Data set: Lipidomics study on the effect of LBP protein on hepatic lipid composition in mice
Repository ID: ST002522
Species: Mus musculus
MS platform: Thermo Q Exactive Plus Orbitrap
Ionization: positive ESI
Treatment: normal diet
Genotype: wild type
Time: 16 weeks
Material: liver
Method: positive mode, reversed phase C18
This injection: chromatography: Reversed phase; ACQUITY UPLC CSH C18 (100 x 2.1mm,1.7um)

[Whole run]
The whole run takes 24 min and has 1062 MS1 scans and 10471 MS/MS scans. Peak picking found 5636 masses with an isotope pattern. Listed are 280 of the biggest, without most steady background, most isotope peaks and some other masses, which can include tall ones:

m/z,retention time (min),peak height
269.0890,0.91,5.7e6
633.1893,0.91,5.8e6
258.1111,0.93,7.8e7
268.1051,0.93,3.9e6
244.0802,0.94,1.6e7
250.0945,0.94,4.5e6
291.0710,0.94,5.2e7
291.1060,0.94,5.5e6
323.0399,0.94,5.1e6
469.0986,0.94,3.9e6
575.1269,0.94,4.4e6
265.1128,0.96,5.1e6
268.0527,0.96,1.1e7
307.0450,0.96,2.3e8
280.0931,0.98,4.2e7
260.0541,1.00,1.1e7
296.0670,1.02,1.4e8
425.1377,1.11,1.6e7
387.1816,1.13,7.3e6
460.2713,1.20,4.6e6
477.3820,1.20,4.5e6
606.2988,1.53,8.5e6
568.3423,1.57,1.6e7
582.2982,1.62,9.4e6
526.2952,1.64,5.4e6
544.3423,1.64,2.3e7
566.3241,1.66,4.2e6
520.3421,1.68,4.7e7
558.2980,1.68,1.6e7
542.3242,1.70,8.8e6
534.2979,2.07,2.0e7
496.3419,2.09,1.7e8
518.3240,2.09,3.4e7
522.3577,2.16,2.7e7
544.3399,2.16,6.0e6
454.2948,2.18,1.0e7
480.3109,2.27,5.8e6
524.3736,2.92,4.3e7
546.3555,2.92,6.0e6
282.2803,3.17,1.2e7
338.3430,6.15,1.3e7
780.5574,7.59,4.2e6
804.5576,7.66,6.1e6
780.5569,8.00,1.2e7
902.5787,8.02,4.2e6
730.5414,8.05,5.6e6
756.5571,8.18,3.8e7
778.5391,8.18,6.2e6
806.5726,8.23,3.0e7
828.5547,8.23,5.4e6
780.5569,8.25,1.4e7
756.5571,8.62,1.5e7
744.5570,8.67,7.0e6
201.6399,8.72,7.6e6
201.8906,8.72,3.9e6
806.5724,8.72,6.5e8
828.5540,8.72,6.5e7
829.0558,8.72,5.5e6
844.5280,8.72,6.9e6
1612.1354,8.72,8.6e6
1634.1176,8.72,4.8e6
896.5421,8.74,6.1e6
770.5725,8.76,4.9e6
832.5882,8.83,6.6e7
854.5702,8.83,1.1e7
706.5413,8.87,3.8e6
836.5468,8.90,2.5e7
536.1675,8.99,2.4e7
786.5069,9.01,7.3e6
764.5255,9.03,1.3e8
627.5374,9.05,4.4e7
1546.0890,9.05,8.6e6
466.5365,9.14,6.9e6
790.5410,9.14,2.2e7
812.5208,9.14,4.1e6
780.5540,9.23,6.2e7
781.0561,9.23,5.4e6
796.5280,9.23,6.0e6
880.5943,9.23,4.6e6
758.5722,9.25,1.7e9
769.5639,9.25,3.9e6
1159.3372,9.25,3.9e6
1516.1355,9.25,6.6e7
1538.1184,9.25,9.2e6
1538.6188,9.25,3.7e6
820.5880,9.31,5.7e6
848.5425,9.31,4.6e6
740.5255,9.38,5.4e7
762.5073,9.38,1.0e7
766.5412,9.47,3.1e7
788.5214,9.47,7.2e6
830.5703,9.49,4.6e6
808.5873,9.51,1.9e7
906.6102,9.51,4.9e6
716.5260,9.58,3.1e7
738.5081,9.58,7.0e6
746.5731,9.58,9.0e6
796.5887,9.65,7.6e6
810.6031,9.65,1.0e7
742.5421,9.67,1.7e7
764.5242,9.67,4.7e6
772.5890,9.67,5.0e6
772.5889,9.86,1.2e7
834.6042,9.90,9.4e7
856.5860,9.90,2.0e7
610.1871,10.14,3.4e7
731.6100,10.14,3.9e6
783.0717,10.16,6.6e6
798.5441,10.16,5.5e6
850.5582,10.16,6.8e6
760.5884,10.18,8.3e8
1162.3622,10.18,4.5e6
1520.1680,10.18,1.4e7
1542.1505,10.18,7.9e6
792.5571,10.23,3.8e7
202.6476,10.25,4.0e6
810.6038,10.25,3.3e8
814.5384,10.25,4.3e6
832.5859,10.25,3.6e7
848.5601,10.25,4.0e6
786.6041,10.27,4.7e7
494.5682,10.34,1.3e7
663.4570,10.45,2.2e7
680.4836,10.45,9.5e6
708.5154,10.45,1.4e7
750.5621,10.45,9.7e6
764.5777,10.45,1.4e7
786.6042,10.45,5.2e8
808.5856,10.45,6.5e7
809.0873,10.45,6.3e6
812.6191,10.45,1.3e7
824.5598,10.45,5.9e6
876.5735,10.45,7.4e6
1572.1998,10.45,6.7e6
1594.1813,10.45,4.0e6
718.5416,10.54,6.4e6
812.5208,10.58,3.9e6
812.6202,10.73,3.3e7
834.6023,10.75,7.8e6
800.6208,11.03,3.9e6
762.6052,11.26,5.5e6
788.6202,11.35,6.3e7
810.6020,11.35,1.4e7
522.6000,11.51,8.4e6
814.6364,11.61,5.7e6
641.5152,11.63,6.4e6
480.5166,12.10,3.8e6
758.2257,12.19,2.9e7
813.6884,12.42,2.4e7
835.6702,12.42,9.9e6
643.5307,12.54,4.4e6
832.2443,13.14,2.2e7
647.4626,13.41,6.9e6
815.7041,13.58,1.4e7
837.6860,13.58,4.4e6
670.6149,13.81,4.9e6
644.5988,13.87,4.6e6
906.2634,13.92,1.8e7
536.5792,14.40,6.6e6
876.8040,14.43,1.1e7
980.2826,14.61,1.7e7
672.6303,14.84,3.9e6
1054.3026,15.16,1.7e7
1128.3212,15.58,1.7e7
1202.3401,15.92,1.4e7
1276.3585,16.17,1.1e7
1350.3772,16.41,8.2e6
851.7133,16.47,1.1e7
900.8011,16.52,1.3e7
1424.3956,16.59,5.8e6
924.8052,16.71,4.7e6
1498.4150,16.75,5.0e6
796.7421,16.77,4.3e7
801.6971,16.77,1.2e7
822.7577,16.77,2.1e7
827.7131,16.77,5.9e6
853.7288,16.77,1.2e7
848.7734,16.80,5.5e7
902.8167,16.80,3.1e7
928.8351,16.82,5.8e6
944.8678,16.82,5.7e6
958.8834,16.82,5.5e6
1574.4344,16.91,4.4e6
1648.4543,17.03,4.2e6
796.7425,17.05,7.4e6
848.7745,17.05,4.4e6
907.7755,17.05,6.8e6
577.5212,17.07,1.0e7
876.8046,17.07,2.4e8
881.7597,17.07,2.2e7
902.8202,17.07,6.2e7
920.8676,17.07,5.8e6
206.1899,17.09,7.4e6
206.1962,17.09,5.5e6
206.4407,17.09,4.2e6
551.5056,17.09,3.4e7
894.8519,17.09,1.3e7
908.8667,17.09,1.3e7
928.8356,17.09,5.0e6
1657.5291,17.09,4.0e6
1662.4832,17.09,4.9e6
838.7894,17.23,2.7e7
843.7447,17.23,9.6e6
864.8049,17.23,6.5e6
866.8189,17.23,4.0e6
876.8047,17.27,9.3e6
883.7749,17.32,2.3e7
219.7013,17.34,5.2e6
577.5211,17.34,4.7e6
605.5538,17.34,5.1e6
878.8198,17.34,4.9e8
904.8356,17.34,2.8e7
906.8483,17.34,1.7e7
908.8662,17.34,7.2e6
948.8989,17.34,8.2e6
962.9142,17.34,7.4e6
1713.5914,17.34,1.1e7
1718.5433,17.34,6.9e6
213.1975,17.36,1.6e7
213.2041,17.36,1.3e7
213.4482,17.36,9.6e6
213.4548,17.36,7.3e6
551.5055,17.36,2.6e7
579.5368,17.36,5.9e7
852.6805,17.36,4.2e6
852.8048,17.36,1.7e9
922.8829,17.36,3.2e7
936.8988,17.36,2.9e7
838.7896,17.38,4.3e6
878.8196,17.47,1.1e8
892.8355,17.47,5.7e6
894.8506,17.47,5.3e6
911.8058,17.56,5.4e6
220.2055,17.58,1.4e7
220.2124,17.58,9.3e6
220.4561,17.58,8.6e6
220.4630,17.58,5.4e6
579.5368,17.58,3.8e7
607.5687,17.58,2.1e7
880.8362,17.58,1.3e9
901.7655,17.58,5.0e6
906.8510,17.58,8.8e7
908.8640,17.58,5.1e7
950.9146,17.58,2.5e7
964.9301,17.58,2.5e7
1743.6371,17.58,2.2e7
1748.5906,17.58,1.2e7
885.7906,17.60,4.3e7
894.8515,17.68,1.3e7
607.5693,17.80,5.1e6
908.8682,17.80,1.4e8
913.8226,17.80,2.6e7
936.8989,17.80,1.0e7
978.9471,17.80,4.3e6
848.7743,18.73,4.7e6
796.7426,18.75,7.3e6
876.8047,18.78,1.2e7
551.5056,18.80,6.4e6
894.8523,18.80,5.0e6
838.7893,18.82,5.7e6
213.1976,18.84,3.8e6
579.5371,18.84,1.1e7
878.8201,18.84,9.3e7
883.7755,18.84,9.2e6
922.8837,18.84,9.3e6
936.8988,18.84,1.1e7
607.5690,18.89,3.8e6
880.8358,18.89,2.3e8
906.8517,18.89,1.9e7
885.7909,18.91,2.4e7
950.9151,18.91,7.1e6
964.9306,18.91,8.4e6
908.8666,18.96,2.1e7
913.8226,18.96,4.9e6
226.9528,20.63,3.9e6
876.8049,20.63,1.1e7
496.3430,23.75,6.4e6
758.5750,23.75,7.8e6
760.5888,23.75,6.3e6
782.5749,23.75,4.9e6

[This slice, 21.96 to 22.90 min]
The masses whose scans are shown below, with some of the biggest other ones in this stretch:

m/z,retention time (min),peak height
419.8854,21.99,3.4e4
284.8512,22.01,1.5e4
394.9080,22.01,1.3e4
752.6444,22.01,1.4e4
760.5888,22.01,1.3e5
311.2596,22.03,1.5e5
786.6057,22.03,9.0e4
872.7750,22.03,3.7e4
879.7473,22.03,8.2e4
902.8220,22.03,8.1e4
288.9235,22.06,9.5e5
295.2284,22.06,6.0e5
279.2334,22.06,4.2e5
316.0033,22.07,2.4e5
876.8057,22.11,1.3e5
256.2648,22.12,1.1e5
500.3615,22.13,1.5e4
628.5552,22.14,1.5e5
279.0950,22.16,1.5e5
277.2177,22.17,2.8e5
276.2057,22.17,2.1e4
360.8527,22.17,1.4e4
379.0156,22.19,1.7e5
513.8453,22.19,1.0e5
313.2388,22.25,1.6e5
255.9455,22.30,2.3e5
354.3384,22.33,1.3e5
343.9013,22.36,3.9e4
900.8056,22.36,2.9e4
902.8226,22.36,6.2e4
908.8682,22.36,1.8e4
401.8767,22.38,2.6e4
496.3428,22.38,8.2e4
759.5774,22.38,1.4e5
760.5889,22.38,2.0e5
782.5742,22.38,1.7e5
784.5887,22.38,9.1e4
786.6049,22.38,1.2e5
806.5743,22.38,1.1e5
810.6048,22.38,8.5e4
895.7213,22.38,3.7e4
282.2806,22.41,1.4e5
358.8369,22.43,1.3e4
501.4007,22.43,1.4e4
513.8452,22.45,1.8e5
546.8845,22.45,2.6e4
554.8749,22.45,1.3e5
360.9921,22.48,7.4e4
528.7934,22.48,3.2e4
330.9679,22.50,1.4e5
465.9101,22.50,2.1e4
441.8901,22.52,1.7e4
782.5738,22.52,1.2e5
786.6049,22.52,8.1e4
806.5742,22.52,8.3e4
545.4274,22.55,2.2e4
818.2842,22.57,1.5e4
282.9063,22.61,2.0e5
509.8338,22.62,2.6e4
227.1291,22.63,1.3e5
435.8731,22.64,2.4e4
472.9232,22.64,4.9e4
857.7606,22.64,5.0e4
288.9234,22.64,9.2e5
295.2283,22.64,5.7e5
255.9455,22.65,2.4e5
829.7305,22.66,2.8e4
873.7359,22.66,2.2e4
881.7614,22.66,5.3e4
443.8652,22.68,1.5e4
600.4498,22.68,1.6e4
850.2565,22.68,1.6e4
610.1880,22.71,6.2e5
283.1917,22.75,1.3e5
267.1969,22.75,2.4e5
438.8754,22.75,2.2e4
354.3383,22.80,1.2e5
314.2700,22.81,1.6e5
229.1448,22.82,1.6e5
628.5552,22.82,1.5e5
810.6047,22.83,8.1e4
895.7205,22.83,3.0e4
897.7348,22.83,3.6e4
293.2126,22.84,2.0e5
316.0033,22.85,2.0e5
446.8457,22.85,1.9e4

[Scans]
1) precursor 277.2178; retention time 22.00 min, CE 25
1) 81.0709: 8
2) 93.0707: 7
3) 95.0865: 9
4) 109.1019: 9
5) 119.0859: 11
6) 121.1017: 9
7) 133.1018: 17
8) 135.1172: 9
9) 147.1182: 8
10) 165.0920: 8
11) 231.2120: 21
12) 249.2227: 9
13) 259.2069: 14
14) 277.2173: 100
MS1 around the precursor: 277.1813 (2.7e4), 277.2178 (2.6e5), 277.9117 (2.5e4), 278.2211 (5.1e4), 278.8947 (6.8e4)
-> Ion formula C18H29O2+; adduct and structure open.
Assigned peaks: 81.0709 C6H9+ | 93.0707 C7H9+ | 95.0865 C7H11+ | 109.1019 C8H13+ | 119.0859 C9H11+ | 121.1017 C9H13+ | 133.1018 C10H13+ | 135.1172 C10H15+ | 147.1182 C11H15+ | 165.0920 C10H13O2+ | 231.2120 C17H27+ loss of CH2O2 | 249.2227 C17H29O+ loss of CO | 259.2069 C18H27O+ loss of H2O | 277.2173 C18H29O2+ precursor

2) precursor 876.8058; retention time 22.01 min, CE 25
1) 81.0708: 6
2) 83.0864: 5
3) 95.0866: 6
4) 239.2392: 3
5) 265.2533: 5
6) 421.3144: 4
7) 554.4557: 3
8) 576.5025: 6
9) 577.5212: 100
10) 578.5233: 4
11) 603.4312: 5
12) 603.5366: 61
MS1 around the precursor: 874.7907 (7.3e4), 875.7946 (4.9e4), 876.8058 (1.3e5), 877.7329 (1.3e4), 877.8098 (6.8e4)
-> Lipid: TG 52:2 (C55H102O6, [M+NH4]+). Only the total of carbons and double bonds is known.
Assigned peaks: 81.0708 C6H9+ | 83.0864 C6H11+ | 95.0866 C7H11+ | 576.5025 C36H66NO4+

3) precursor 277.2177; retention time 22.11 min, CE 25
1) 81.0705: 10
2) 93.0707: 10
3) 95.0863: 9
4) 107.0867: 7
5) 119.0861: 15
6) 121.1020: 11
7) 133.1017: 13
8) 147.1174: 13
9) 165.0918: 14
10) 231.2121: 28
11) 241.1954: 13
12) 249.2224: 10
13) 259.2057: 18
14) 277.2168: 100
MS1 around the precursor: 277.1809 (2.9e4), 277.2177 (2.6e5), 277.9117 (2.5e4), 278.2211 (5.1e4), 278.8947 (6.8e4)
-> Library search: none. No formula scored well. Precursor loses CO to 249.2224, CH2O2 to 231.2121. Fragments with one fitting formula: 121.1020 C9H13+, 119.0861 C9H11+, 107.0867 C8H11+, 95.0863 C7H11+, 93.0707 C7H9+, 81.0705 C6H9+.

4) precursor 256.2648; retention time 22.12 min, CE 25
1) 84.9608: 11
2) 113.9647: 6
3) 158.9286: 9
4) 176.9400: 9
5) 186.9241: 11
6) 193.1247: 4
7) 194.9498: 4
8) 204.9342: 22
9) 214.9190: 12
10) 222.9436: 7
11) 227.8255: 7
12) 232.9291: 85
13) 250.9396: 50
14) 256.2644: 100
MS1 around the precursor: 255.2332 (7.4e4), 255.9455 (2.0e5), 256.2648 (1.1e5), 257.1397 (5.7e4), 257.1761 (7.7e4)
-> Reads as inorganic or metal-containing ion. The spectrum may be mixed.

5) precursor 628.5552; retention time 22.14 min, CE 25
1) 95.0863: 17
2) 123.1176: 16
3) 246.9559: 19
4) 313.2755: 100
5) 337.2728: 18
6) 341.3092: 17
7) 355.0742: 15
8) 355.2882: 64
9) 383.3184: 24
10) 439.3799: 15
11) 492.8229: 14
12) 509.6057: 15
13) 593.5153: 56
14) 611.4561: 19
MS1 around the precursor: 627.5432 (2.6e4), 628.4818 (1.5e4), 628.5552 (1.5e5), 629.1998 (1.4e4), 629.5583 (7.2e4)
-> Best ion formula, uncertain: C37H74NO6+.

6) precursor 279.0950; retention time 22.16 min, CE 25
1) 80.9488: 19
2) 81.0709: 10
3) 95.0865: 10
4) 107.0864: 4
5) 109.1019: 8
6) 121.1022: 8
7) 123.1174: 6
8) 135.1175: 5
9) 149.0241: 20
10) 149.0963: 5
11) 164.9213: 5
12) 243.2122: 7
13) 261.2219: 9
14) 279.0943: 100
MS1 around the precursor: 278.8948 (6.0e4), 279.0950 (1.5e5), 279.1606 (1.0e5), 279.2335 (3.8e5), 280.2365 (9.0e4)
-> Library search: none. No formula scored well. Fragments with one fitting formula: 95.0865 C7H11+, 81.0709 C6H9+. The spectrum may be mixed.

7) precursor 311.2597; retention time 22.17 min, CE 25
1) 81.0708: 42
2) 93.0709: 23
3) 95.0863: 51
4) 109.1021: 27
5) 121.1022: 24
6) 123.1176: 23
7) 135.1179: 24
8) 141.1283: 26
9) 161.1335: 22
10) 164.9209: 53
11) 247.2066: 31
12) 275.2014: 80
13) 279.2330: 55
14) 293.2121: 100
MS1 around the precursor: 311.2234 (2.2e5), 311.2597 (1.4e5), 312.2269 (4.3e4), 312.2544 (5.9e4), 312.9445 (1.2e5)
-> Best ion formula, uncertain: C19H35O3+. The call may need more than this one scan. The spectrum may be mixed.
Assigned peaks: 81.0708 C6H9+ | 93.0709 C7H9+ | 95.0863 C7H11+ | 109.1021 C8H13+ | 121.1022 C9H13+ | 123.1176 C9H15+ | 135.1179 C10H15+ | 141.1283 C9H17O+ | 161.1335 C12H17+

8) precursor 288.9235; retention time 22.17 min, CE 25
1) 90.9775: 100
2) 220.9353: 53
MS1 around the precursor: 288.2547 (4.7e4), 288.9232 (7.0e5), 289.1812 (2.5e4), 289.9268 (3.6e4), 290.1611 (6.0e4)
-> Reads as inorganic or metal-containing ion.

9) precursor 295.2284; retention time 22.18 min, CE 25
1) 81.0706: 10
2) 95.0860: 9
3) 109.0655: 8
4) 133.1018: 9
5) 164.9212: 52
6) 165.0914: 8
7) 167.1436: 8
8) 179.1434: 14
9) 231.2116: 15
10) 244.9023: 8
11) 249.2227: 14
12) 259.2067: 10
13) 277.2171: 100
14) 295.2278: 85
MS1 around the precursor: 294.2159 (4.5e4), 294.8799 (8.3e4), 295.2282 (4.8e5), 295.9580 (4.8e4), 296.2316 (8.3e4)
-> Ion formula C18H31O3+; adduct and structure open.

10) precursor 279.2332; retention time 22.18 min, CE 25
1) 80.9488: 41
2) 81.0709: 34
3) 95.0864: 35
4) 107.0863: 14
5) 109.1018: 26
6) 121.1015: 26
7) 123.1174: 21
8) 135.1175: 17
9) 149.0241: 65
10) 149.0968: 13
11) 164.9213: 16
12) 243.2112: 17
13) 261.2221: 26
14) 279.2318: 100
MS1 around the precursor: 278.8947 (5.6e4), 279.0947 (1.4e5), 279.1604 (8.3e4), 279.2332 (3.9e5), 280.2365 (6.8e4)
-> Ion formula C18H31O2+; adduct and structure open. The spectrum may be mixed.
Assigned peaks: 81.0709 C6H9+ | 95.0864 C7H11+ | 107.0863 C8H11+ | 109.1018 C8H13+ | 121.1015 C9H13+ | 123.1174 C9H15+ | 135.1175 C10H15+ | 149.0968 C10H13O+ | 279.2318 C18H31O2+ precursor

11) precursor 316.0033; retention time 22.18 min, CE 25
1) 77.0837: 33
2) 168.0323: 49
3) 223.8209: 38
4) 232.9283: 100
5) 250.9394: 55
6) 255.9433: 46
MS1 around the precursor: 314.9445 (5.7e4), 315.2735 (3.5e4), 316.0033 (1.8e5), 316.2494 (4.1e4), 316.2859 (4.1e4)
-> Reads as inorganic or metal-containing ion.

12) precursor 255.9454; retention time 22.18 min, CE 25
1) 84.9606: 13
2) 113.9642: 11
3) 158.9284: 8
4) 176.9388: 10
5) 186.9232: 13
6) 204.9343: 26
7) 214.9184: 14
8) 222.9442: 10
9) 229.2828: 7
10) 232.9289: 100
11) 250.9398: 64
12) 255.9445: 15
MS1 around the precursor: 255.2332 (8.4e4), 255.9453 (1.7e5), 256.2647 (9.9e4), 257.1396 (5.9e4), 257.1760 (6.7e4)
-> Reads as inorganic or metal-containing ion. The spectrum may be mixed.

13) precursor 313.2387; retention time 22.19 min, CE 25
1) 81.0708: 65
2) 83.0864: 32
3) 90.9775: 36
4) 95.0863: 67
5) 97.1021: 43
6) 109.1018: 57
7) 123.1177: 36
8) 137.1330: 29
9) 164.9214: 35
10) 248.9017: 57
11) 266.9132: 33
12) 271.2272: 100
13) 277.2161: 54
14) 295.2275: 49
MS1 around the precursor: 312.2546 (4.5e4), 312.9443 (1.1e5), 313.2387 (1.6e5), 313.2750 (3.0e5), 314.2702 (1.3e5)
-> Ion formula C18H33O4+; adduct and structure open. A better scan would help confirm this. The spectrum may be mixed.
Assigned peaks: 81.0708 C6H9+ | 83.0864 C6H11+ | 95.0863 C7H11+ | 97.1021 C7H13+ | 109.1018 C8H13+ | 123.1177 C9H15+ | 137.1330 C10H17+

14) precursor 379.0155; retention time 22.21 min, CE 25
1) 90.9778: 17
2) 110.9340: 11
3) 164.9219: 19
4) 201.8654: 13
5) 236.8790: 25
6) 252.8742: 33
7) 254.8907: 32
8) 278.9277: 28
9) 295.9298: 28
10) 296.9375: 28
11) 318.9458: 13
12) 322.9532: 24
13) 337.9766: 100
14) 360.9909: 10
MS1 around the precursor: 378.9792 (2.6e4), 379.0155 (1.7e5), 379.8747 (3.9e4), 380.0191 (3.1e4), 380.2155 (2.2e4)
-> Reads as inorganic or metal-containing ion.

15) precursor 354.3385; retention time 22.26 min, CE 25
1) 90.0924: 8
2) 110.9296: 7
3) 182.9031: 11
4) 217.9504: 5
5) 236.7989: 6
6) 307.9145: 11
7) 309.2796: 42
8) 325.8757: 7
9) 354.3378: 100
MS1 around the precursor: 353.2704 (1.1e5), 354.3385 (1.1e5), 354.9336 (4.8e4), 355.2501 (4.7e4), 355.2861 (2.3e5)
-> Ion formula C22H44NO2+; adduct and structure open. A better scan would help confirm this.

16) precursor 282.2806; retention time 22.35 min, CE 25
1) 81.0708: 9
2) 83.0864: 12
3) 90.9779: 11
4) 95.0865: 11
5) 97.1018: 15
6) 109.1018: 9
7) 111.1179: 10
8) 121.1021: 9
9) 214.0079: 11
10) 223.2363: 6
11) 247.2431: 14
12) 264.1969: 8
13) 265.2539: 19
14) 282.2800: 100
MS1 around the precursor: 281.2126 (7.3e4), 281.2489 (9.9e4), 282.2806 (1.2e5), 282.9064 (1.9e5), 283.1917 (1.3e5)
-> Ion formula C18H36NO+; adduct and structure open. Class: Fatty Acyls.
Assigned peaks: 81.0708 C6H9+ | 83.0864 C6H11+ | 95.0865 C7H11+ | 97.1018 C7H13+ | 109.1018 C8H13+ | 111.1179 C8H15+ | 121.1021 C9H13+ | 265.2539 C18H33O+ loss of NH3 | 282.2800 C18H36NO+ precursor

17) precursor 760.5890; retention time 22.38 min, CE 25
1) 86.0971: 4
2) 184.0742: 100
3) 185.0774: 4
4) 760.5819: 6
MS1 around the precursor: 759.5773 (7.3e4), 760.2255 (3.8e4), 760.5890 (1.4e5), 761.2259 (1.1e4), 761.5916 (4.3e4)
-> Level 3: PC 34:1 | C42H82NO8P | [M+H]+. Sum composition; the individual chains are not resolved.
Assigned peaks: 86.0971 C5H12N+ | 184.0742 C5H15NO4P+

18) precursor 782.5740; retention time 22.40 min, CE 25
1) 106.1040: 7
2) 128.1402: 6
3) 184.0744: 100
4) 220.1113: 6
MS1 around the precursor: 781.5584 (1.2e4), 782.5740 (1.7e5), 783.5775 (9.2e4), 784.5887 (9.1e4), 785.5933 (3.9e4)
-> Best ion formula, uncertain: C42H82NNaO8P+. This ion alone may not settle the call.

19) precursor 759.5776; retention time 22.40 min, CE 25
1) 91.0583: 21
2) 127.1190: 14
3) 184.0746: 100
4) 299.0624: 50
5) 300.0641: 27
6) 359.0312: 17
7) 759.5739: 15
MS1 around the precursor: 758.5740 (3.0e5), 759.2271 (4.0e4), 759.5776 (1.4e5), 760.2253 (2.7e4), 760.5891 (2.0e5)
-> Best ion formula, uncertain: C42H81NO8P+. What was isolated is the M+1 isotope of that ion.

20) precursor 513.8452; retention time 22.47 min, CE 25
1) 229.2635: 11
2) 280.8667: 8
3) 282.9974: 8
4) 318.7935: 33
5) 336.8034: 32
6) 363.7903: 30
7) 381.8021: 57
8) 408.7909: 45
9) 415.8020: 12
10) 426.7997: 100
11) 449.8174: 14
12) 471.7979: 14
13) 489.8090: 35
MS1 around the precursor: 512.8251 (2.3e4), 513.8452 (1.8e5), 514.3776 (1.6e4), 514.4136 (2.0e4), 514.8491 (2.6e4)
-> Reads as inorganic or metal-containing ion.

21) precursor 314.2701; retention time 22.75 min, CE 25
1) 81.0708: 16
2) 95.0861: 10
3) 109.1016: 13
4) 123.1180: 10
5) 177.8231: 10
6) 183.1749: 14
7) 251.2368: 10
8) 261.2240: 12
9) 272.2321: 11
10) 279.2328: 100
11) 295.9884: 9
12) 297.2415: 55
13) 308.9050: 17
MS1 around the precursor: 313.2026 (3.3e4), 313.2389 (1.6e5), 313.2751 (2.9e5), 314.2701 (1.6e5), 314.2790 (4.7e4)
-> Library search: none. No formula scored well. Precursor loses H2O + NH3 to 279.2328. Fragments with one fitting formula: 123.1180 C9H15+, 109.1016 C8H13+, 95.0861 C7H11+, 81.0708 C6H9+. The spectrum may be mixed.

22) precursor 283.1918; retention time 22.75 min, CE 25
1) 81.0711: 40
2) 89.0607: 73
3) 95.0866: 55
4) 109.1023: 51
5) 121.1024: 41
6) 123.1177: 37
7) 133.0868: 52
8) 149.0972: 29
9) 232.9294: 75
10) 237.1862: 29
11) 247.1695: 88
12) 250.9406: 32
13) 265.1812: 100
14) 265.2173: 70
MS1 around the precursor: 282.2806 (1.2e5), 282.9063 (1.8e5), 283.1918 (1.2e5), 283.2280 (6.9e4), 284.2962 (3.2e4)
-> C16H27O4+; most likely C16H26O4 as [M+H]+. No structure assigned. The spectrum may be mixed.
Assigned peaks: 81.0711 C6H9+ | 95.0866 C7H11+ | 109.1023 C8H13+ | 121.1024 C9H13+ | 123.1177 C9H15+ | 149.0972 C10H13O+ | 237.1862 C15H25O2+ loss of CH2O2 | 265.1812 C16H25O3+ loss of H2O

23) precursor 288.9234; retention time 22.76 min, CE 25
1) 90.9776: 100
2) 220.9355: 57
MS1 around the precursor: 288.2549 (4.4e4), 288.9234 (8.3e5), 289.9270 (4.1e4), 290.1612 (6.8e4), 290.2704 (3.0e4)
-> Reads as inorganic or metal-containing ion. A better scan would help confirm this.

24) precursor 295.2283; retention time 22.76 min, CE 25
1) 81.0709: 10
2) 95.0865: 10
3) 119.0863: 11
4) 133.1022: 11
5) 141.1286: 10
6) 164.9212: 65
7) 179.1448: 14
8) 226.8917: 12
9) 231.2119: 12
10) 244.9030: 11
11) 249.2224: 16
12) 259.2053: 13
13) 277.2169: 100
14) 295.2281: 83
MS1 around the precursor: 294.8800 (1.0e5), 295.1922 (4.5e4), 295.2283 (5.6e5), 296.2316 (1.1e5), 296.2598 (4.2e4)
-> Ion formula C18H31O3+; adduct and structure open.

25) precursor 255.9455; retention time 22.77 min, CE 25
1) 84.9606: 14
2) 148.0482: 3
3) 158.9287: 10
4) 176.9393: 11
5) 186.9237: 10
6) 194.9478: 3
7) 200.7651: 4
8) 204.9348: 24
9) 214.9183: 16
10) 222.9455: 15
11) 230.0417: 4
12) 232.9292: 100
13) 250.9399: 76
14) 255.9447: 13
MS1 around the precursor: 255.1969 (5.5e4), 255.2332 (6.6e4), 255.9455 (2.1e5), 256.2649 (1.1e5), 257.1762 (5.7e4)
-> Reads as inorganic or metal-containing ion. The spectrum may be mixed.

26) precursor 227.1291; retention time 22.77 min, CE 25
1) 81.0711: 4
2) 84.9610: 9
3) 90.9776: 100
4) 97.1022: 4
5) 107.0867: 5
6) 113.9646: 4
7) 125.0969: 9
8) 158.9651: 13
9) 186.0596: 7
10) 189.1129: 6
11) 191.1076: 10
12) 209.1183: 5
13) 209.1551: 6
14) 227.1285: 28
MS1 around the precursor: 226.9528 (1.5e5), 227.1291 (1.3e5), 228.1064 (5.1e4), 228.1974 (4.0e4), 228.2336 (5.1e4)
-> Best ion formula, uncertain: C12H19O4+. Much of the strong signal is not assigned to this ion. The spectrum may be mixed.

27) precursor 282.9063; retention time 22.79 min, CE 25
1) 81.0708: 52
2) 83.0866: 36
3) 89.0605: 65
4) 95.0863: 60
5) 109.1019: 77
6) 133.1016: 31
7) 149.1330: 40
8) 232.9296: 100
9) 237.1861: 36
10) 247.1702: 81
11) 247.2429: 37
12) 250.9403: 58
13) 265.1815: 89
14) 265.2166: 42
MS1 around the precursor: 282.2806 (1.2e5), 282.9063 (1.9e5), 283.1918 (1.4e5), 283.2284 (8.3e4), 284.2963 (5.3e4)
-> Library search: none. No formula scored well. Fragments with one fitting formula: 81.0708 C6H9+. The spectrum may be mixed.

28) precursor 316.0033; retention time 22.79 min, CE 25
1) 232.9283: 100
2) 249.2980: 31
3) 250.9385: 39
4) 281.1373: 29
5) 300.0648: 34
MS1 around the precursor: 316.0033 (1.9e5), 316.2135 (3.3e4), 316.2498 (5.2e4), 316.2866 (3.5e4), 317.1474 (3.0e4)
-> Reads as inorganic or metal-containing ion. A better scan would help confirm this.

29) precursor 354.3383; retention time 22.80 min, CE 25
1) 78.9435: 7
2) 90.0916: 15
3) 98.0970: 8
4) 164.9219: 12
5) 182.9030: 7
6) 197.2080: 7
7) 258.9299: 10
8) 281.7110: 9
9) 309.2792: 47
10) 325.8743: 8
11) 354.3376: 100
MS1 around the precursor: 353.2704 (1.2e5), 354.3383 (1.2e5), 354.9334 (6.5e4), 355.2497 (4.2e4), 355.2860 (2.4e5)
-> Ion formula C22H44NO2+; adduct and structure open. A better scan would help confirm this.

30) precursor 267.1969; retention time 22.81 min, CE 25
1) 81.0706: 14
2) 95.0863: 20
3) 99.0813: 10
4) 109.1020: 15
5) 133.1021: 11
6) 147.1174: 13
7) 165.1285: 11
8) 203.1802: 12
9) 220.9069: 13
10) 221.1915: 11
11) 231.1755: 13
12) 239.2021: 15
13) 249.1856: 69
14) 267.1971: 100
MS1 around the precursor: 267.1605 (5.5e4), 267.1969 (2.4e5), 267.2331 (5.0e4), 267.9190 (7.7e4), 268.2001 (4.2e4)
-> Ion formula C16H27O3+; adduct and structure open.
Assigned peaks: 81.0706 C6H9+ | 95.0863 C7H11+ | 99.0813 C6H11O+ | 109.1020 C8H13+ | 133.1021 C10H13+ | 147.1174 C11H15+ | 165.1285 C11H17O+ | 203.1802 C15H23+ loss of CH2O2 + H2O | 221.1915 C15H25O+ loss of CH2O2 | 231.1755 C16H23O+ loss of 2 H2O | 239.2021 C15H27O2+ loss of CO | 267.1971 C16H27O3+ precursor

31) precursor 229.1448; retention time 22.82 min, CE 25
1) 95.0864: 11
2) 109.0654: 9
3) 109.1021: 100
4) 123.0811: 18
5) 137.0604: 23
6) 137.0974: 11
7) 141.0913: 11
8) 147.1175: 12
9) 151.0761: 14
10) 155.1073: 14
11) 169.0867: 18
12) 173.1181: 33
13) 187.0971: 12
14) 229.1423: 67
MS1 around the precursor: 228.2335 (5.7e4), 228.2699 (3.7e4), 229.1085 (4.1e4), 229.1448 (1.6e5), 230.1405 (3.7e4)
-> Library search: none. Tentative formulas, best first: C12H21O4+ 0.75. The first would be C12H20O4 as [M+H]+. If C12H21O4+: fragment formulas: 173.1181 C9H17O3+, 169.0867 C9H13O3+, 155.1073 C9H15O2+, 151.0761 C9H11O2+, 147.1175 C11H15+, 141.0913 C8H13O2+, 137.0974 C9H13O+, 123.0811 C8H11O+, 109.1021 C8H13+, 109.0654 C7H9O+, 95.0864 C7H11+.

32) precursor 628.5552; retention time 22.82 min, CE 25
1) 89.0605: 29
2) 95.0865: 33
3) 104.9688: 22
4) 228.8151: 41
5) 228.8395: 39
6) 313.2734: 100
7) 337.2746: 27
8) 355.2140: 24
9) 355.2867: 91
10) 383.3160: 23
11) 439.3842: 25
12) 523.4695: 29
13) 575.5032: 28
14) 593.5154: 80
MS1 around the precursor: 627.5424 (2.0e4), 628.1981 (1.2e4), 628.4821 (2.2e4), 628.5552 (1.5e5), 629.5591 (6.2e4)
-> Ion formula C37H74NO6+; adduct and structure open. A better scan would help confirm this.

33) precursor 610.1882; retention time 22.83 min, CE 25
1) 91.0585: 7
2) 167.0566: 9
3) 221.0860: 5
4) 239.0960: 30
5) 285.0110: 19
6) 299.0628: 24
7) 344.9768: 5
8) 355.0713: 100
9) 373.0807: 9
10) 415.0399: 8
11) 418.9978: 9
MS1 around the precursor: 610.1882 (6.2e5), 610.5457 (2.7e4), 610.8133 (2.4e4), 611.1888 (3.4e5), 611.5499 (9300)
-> Reads as siloxane background ion.

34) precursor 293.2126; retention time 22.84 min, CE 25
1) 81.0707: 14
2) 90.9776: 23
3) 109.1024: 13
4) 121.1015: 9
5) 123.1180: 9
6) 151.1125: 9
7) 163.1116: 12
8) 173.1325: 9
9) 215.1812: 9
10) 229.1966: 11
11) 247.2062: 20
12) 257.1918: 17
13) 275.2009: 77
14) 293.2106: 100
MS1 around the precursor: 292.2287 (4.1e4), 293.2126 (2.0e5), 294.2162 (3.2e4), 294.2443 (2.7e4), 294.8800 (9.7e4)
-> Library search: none. No formula scored well. Precursor loses 2 H2O to 257.1918, CH2O2 + H2O to 229.1966. Fragments with one fitting formula: 123.1180 C9H15+, 109.1024 C8H13+, 81.0707 C6H9+.

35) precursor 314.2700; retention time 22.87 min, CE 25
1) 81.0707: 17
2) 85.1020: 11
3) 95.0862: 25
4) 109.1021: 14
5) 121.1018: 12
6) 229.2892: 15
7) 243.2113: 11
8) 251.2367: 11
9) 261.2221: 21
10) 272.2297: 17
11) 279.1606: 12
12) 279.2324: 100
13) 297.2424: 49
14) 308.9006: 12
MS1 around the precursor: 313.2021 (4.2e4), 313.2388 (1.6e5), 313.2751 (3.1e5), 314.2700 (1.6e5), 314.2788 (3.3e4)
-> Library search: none. No formula scored well. Fragments with one fitting formula: 109.1021 C8H13+, 95.0862 C7H11+, 85.1020 C6H13+, 81.0707 C6H9+.

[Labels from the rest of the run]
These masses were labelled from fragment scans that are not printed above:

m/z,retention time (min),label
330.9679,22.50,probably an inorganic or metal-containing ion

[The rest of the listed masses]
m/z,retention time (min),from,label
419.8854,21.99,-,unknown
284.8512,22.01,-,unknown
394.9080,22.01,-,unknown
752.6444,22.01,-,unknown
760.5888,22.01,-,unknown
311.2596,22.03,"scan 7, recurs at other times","tentatively C19H35O3+ (the spectrum may be mixed) (perhaps background, or a peak's tail)"
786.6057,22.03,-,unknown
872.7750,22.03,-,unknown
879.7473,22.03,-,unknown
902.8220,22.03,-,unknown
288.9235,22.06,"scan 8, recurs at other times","probably an inorganic or metal-containing ion (perhaps background, or a peak's tail)"
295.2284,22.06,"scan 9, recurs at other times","probably C18H31O3+ (perhaps background, or a peak's tail)"
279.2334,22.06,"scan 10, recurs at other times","C18H31O2+ (the spectrum may be mixed) (perhaps background, or a peak's tail)"
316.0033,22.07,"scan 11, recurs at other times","probably an inorganic or metal-containing ion (perhaps background, or a peak's tail)"
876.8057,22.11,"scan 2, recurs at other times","TG 52:2, C55H102O6 [M+NH4]+ (perhaps background, or a peak's tail)"
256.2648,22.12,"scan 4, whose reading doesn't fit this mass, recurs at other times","unknown (perhaps background, or a peak's tail)"
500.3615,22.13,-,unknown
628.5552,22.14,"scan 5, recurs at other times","tentatively C37H74NO6+ (perhaps background, or a peak's tail)"
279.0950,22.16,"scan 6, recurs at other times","unknown (perhaps background, or a peak's tail)"
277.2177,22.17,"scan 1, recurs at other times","C18H29O2+ (perhaps background, or a peak's tail)"
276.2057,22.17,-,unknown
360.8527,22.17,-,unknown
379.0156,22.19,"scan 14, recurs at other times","probably an inorganic or metal-containing ion (perhaps background, or a peak's tail)"
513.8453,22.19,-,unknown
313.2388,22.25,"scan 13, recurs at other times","probably C18H33O4+ (the spectrum may be mixed) (perhaps background, or a peak's tail)"
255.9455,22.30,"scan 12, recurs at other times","probably an inorganic or metal-containing ion (perhaps background, or a peak's tail)"
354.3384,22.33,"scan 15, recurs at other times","probably C22H44NO2+ (perhaps background, or a peak's tail)"
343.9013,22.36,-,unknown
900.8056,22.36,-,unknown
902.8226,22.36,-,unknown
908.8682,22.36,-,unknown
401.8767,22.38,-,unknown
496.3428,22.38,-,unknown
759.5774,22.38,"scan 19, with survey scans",probably an isotope peak of 758.5739
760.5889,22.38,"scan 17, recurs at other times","PC 34:1, C42H82NO8P [M+H]+ (perhaps background, or a peak's tail)"
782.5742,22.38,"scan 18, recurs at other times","tentatively C42H82NNaO8P+ (perhaps background, or a peak's tail)"
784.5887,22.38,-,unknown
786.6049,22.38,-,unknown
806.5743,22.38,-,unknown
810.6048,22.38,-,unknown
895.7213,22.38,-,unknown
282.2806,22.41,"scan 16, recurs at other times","C18H36NO+ (perhaps background, or a peak's tail)"
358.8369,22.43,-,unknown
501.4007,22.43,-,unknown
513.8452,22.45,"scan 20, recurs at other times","probably an inorganic or metal-containing ion (perhaps background, or a peak's tail)"
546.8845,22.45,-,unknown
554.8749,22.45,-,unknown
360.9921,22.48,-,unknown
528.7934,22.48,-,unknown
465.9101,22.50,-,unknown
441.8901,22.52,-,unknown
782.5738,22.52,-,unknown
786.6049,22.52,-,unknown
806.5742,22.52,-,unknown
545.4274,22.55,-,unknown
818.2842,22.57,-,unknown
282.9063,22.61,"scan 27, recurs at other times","unknown (perhaps background, or a peak's tail)"
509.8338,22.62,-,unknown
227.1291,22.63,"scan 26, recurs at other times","tentatively C12H19O4+ (the spectrum may be mixed) (perhaps background, or a peak's tail)"
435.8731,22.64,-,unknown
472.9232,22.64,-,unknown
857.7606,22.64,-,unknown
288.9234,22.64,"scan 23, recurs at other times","probably an inorganic or metal-containing ion (perhaps background, or a peak's tail)"
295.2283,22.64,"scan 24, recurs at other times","probably C18H31O3+ (perhaps background, or a peak's tail)"
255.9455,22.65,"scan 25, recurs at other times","probably an inorganic or metal-containing ion (perhaps background, or a peak's tail)"
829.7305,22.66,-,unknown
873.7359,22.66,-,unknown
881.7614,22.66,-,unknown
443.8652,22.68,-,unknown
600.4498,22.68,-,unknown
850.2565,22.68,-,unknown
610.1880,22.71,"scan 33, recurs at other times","probably a siloxane background ion (perhaps background, or a peak's tail)"
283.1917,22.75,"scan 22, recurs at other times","probably C16H26O4 [M+H]+ (the spectrum may be mixed) (perhaps background, or a peak's tail)"
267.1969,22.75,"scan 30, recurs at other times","C16H27O3+ (perhaps background, or a peak's tail)"
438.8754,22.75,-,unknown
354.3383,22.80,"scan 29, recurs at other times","probably C22H44NO2+ (perhaps background, or a peak's tail)"
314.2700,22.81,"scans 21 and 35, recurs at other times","unknown (perhaps background, or a peak's tail)"
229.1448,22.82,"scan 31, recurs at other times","unknown (perhaps background, or a peak's tail)"
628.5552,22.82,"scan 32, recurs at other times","probably C37H74NO6+ (perhaps background, or a peak's tail)"
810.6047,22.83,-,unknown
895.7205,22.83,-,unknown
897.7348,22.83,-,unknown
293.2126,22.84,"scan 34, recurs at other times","unknown (perhaps background, or a peak's tail)"
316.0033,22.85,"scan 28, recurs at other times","probably an inorganic or metal-containing ion (perhaps background, or a peak's tail)"
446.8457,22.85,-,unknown